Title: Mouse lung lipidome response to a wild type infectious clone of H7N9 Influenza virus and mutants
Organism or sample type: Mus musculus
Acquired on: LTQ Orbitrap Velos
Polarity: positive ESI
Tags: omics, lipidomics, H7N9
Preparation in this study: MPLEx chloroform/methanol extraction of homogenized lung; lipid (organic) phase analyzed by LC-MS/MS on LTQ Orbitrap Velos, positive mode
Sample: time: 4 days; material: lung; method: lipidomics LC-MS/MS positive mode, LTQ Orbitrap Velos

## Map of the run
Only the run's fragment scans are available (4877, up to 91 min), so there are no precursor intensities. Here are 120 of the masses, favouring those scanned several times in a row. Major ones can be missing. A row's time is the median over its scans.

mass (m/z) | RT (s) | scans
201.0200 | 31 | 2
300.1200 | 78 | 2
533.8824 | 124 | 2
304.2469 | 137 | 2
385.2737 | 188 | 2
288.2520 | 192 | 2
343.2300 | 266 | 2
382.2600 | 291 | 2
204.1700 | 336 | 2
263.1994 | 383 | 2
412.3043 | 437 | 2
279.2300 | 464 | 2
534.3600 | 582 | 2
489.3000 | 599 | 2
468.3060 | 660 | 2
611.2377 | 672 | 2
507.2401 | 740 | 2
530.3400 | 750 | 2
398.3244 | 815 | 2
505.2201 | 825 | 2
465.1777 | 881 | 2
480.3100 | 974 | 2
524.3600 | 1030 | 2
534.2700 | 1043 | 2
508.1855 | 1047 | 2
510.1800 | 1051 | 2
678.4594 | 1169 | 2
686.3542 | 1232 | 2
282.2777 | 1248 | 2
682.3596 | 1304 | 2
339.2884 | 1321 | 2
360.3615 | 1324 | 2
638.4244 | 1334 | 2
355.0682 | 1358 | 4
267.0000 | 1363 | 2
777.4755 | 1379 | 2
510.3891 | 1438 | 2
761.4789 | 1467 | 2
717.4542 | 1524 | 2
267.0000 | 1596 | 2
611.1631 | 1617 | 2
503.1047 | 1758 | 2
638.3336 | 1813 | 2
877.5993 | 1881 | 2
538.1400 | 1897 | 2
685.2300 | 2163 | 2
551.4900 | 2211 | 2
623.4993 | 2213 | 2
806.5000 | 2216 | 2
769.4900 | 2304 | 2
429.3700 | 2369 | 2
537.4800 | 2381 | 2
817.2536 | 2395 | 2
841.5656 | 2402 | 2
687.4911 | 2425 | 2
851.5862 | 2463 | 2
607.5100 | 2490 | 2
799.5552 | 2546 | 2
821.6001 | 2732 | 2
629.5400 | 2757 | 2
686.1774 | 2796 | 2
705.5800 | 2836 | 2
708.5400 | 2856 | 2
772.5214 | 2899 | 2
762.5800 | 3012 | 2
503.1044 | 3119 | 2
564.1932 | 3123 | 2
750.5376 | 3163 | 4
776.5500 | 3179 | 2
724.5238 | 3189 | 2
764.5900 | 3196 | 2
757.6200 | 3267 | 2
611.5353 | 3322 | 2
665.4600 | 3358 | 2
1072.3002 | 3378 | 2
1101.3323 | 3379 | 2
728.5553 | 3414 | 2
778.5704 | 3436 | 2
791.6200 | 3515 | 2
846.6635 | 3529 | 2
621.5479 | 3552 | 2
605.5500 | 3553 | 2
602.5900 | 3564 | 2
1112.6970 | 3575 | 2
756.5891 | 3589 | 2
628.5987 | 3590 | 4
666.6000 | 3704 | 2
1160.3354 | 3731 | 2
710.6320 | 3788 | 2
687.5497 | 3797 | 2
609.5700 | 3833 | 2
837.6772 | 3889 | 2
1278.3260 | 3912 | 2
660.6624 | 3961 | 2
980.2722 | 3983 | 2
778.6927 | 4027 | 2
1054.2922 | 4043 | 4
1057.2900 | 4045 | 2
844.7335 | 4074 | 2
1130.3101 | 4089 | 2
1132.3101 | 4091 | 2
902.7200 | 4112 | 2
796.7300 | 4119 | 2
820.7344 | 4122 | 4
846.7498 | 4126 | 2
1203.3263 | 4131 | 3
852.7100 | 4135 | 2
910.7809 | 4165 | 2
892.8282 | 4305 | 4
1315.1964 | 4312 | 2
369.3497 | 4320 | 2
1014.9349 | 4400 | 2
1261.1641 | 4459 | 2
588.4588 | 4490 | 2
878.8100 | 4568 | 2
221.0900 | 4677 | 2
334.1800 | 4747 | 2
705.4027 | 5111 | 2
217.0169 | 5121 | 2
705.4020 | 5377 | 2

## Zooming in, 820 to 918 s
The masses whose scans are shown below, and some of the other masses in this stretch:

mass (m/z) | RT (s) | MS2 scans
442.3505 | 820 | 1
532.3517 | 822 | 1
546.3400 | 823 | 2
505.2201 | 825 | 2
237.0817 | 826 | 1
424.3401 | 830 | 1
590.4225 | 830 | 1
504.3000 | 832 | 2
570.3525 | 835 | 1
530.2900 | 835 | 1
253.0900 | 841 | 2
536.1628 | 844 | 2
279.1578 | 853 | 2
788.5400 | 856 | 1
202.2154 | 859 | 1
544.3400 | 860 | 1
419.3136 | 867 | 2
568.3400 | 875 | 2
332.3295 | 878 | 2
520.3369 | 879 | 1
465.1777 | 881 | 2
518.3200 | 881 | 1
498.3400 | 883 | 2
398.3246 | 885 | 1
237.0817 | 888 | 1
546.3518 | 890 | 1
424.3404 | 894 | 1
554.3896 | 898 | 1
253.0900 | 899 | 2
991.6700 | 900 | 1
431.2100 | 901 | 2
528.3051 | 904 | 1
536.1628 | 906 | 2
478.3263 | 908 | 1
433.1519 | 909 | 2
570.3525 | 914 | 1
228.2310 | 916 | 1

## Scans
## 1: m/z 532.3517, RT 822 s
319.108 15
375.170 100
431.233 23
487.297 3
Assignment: Ranked ion formulas (unconfirmed): C31H51NO4P+, score 0.42. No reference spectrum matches.

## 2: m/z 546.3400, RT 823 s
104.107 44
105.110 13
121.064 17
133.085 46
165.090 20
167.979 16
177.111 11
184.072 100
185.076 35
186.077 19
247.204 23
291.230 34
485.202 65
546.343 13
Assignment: Small ions: 133.085 C6H13O3+, 121.064 C8H9O+, 104.107 C5H14NO+. Commonly read as 133.085 (polyethylene glycol unit), 104.107 (choline), though other structures fit. Formula: undetermined. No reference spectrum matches.

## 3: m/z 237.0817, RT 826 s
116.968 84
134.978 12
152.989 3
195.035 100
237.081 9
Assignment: Reads as inorganic or metal-containing ion. Estimated probability 0.93.

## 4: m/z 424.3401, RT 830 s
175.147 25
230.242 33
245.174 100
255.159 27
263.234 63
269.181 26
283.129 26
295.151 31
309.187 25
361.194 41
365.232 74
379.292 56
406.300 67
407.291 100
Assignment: Composition C25H46NO4+; not identified further. A better scan would help confirm this. Some main peaks are unassigned, so the spectrum may be mixed.

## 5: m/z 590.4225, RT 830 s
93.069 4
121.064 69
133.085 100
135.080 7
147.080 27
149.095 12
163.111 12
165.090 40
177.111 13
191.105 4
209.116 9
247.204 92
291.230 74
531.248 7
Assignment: Tentatively CCCCCCCCCc1ccc(OCCOCCOCCOCCOCCOCCOCCOCCO)cc1 or a related isomer (C31H56O9, [M+NH4]+). Estimated probability 0.52.
Chance of each structure for C31H56O9 [M+NH4]+: 0.22 CCCCCCCCCc1ccc(OCCOCCOCCOCCOCCOCCOCCOCCO)cc1; 0.08 CCCCCCC(C)(C)c1ccc(OCCOCCOCCOCCOCCOCCOCCOCCO)cc1; 0.04 CCCCC(CCCC)c1ccc(OCCOCCOCCOCCOCCOCCOCCOCCO)cc1; 0.04 CCC(C)CCC(CC)c1ccc(OCCOCCOCCOCCOCCOCCOCCOCCO)cc1; 0.62 other
Fragment ions: m/z 291.230 C19H31O2+; m/z 247.204 C17H27O+; m/z 209.116 C12H17O3+; m/z 191.105 C12H15O2+; m/z 165.090 C10H13O2+; m/z 163.111 C11H15O+; m/z 149.095 C10H13O+; m/z 147.080 C10H11O+; m/z 135.080 C9H11O+; m/z 121.064 C8H9O+; m/z 93.069 C7H9+

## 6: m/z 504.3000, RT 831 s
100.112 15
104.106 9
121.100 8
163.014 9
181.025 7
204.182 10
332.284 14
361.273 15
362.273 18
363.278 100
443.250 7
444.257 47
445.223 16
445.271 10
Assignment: Small ions: 121.100 C9H13+, 104.106 C5H14NO+, 100.112 C6H14N+. Formula: undetermined. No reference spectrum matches.

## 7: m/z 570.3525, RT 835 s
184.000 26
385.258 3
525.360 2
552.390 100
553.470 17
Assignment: Composition C30H53NO7P+; not identified further. A better scan would help confirm this. Some main peaks are unassigned, so the spectrum may be mixed.

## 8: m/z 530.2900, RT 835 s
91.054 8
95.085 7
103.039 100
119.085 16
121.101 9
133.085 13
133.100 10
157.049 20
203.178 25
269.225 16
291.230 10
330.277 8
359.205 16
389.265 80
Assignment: Small ions: 133.100 C10H13+, 133.085 C6H13O3+, 121.101 C9H13+, 119.085 C9H11+, 103.039 C4H7O3+, 95.085 C7H11+, 91.054 C7H7+. Ranked ion formulas (unconfirmed): C24H45NNaO10+, score 0.23. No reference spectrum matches.

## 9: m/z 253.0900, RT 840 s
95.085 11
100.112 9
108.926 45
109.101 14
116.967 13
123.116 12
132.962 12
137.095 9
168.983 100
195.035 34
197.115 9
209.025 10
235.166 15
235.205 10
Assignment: Small ions: 123.116 C9H15+, 109.101 C8H13+, 95.085 C7H11+. Formula: undetermined. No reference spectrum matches.

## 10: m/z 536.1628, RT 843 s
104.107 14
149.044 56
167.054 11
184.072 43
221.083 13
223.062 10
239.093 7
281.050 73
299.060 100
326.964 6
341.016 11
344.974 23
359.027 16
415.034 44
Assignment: Small ions: 149.044 C5H9O5+, 104.107 C5H14NO+. Formula: undetermined. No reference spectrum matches.

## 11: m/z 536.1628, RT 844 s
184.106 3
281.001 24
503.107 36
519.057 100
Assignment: Reads as siloxane background ion. A better scan would help confirm this. Estimated probability 0.93.

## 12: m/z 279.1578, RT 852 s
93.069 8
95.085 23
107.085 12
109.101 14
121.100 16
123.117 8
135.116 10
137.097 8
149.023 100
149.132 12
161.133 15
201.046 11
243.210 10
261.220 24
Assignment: Likely formula C16H22O4 ([M+H]+, ion C16H23O4+). Estimated probability 0.87.
Chance of each structure for C16H22O4 [M+H]+: 0.09 Dibutyl phthalate, CCCCOC(=O)c1ccccc1C(=O)OCCCC; 0.03 Diisobutyl phthalate, CC(C)COC(=O)c1ccccc1C(=O)OCC(C)C; 0.88 other
Fragment ions: m/z 161.133 C12H17+; m/z 149.132 C11H17+; m/z 149.023 C8H5O3+; m/z 135.116 C10H15+; m/z 123.117 C9H15+; m/z 121.100 C9H13+; m/z 109.101 C8H13+; m/z 107.085 C8H11+; m/z 95.085 C7H11+; m/z 93.069 C7H9+

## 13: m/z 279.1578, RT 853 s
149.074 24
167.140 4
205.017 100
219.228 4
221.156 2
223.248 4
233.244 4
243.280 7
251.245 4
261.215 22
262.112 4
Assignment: Composition C16H23O4+; not identified further. A better scan would help confirm this. Some main peaks are unassigned, so the spectrum may be mixed.

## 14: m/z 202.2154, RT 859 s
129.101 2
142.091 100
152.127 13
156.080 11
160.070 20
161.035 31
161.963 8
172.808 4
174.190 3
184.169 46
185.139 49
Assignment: Ion formula probably C12H28NO+. Some main peaks are unassigned, so the spectrum may be mixed.

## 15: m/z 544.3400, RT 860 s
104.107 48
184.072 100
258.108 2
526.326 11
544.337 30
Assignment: Likely the lipid LPC 20:4 (C28H50NO7P, [M+H]+). Estimated probability 0.89.
Fragment ions: m/z 544.337 precursor; m/z 526.326 C28H49NO6P+ (H2O lost); m/z 184.072 C5H15NO4P+; m/z 104.107 C5H14NO+

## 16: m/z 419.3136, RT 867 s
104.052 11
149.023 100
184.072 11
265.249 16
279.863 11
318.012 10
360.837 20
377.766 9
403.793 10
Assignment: Ion formula probably C26H43O4+. Estimated probability 0.68.
Chance of each structure for C26H42O4 [M+H]+: 0.09 Octyl decyl phthalate, CCCCCCCCCCOC(=O)c1ccccc1C(=O)OCCCCCCCC; 0.04 Diisononyl phthalate, CC(C)CCCCCCOC(=O)c1ccccc1C(=O)OCCCCCCC(C)C; 0.87 other
Fragment ions: m/z 149.023 C8H5O3+

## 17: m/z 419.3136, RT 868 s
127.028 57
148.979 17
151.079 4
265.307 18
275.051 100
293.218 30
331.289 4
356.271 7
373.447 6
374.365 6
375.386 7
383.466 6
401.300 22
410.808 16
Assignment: Composition C26H43O4+; not identified further. A better scan would help confirm this. Some main peaks are unassigned, so the spectrum may be mixed.

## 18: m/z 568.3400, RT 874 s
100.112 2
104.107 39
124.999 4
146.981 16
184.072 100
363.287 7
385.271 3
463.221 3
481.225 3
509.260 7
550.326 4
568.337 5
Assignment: Likely the lipid LPC 22:6 (C30H50NO7P, [M+H]+). Estimated probability 0.81.
Fragment ions: m/z 568.337 precursor; m/z 363.287 C23H39O3+; m/z 184.072 C5H15NO4P+; m/z 104.107 C5H14NO+

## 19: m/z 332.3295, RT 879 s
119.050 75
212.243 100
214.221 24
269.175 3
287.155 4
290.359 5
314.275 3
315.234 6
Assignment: Composition C23H42N+; not identified further. A better scan would help confirm this. Some main peaks are unassigned, so the spectrum may be mixed.

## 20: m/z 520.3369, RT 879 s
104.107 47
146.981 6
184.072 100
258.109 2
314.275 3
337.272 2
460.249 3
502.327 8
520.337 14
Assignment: Likely formula C26H50NO7P ([M+H]+, ion C26H51NO7P+). Estimated probability 0.97. Class: Glycerophospholipids.
Fragment ions: m/z 520.337 precursor; m/z 502.327 C26H49NO6P+ (H2O lost); m/z 184.072 C5H15NO4P+; m/z 104.107 C5H14NO+

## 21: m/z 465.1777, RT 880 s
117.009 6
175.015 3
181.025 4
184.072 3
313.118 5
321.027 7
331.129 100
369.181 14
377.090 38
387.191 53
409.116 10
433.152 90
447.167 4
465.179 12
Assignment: Precursor loses CH4O to 433.152, C4H8 to 409.116. Ranked ion formulas (unconfirmed): C20H35O8P2+, score 0.63. The first would be C20H34O8P2 as [M+H]+. Under C20H35O8P2+: peaks explained: 447.167 C20H33O7P2+, 433.152 C19H31O7P2+, 409.116 C16H27O8P2+, 377.090 C15H23O7P2+, 369.181 C19H30O5P+, 321.027 C11H15O7P2+, 313.118 C15H22O5P+, 181.025 C5H10O5P+. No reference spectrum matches.

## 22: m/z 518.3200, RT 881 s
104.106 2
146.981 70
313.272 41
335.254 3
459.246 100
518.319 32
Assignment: Likely formula C24H50NO7P ([M+Na]+, ion C24H50NNaO7P+). Estimated probability 1.00.
Fragment ions: m/z 518.319 precursor; m/z 459.246 C21H41NaO7P+ (C3H9N lost); m/z 313.272 C19H37O3+; m/z 146.981 C2H5NaO4P+

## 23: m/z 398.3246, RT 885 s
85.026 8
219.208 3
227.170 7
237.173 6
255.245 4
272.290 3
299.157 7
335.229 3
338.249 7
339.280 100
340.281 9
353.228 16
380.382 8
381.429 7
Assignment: Composition C23H44NO4+; not identified further. A better scan would help confirm this.

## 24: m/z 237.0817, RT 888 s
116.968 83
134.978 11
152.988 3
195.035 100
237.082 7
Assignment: Reads as inorganic or metal-containing ion. Estimated probability 0.93.

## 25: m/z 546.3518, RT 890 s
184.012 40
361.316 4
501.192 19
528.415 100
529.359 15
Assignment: Ion formula probably C28H53NO7P+. A better scan would help confirm this. Some main peaks are unassigned, so the spectrum may be mixed.

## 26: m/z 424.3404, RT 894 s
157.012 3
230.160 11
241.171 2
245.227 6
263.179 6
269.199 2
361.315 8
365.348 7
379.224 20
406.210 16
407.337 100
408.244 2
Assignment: Ion formula probably C25H46NO4+. Estimated probability 0.54.
Fragment ions: m/z 407.337 C25H45NO3+•

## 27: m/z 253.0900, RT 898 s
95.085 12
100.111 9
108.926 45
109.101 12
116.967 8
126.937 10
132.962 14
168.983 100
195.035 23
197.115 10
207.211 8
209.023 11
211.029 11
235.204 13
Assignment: Small ions: 109.101 C8H13+, 95.085 C7H11+. Formula: undetermined. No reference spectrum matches.

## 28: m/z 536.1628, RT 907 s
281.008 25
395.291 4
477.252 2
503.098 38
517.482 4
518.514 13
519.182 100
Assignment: Reads as siloxane background ion. A better scan would help confirm this. Estimated probability 0.93.

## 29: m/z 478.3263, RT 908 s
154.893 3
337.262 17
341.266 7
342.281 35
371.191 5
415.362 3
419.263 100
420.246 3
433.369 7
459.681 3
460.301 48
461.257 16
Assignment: Ion formula probably C24H49NO6P+.

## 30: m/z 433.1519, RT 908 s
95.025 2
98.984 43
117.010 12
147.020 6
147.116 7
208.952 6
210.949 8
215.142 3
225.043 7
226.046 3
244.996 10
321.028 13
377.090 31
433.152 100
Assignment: Precursor loses C4H8 to 377.090. Small ions: 147.116 C11H15+. Formula: undetermined. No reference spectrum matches.

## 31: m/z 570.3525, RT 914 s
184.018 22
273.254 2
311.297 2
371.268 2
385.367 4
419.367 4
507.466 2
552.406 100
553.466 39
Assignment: Composition C30H53NO7P+; not identified further. A better scan would help confirm this. Some main peaks are unassigned, so the spectrum may be mixed.

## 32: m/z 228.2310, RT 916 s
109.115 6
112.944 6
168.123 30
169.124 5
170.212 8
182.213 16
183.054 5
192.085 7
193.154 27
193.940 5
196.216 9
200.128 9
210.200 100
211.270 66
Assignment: Ion formula probably C14H30NO+. Some main peaks are unassigned, so the spectrum may be mixed.

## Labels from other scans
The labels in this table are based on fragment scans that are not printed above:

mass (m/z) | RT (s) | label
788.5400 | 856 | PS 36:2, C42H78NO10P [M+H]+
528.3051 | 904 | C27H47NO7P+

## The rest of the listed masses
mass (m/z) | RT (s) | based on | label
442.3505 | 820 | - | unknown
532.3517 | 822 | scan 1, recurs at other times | unknown (perhaps background, or a peak's tail)
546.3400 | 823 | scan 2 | unknown
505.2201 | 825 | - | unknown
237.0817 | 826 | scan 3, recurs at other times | probably an inorganic or metal-containing ion (perhaps background, or a peak's tail)
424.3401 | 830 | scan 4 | probably C25H46NO4+ (the spectrum may be mixed)
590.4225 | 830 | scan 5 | tentatively CCCCCCCCCc1ccc(OCCOCCOCCOCCOCCOCCOCCOCCO)cc1 or an isomer, C31H56O9 [M+NH4]+, usually a lab contaminant
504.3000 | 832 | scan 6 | unknown
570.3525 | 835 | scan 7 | probably C30H53NO7P+ (the spectrum may be mixed)
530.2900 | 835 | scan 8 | unknown
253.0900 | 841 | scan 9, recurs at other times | unknown (perhaps background, or a peak's tail)
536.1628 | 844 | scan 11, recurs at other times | probably a siloxane background ion (perhaps background, or a peak's tail)
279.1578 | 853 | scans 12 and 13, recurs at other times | probably C16H22O4 [M+H]+ (perhaps background, or a peak's tail)
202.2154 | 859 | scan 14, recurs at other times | tentatively C12H28NO+ (the spectrum may be mixed) (perhaps background, or a peak's tail)
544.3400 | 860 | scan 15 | likely LPC 20:4, C28H50NO7P [M+H]+
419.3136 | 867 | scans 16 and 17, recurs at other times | tentatively C26H43O4+ (perhaps background, or a peak's tail)
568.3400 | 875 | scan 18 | likely LPC 22:6, C30H50NO7P [M+H]+
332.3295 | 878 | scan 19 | probably C23H42N+ (the spectrum may be mixed)
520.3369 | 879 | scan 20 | probably C26H50NO7P [M+H]+
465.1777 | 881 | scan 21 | unknown
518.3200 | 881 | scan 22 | probably C24H50NO7P [M+Na]+
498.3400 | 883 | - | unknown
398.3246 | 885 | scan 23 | probably C23H44NO4+
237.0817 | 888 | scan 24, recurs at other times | probably an inorganic or metal-containing ion (perhaps background, or a peak's tail)
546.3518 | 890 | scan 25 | tentatively C28H53NO7P+ (the spectrum may be mixed)
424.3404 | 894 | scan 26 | tentatively C25H46NO4+
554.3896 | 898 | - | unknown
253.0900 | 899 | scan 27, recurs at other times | unknown (perhaps background, or a peak's tail)
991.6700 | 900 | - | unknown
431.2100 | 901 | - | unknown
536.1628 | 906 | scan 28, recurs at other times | probably a siloxane background ion (perhaps background, or a peak's tail)
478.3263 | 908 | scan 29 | tentatively C24H49NO6P+
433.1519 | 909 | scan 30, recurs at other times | unknown (perhaps background, or a peak's tail)
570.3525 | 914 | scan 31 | probably C30H53NO7P+ (the spectrum may be mixed)
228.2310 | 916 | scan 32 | tentatively C14H30NO+ (the spectrum may be mixed)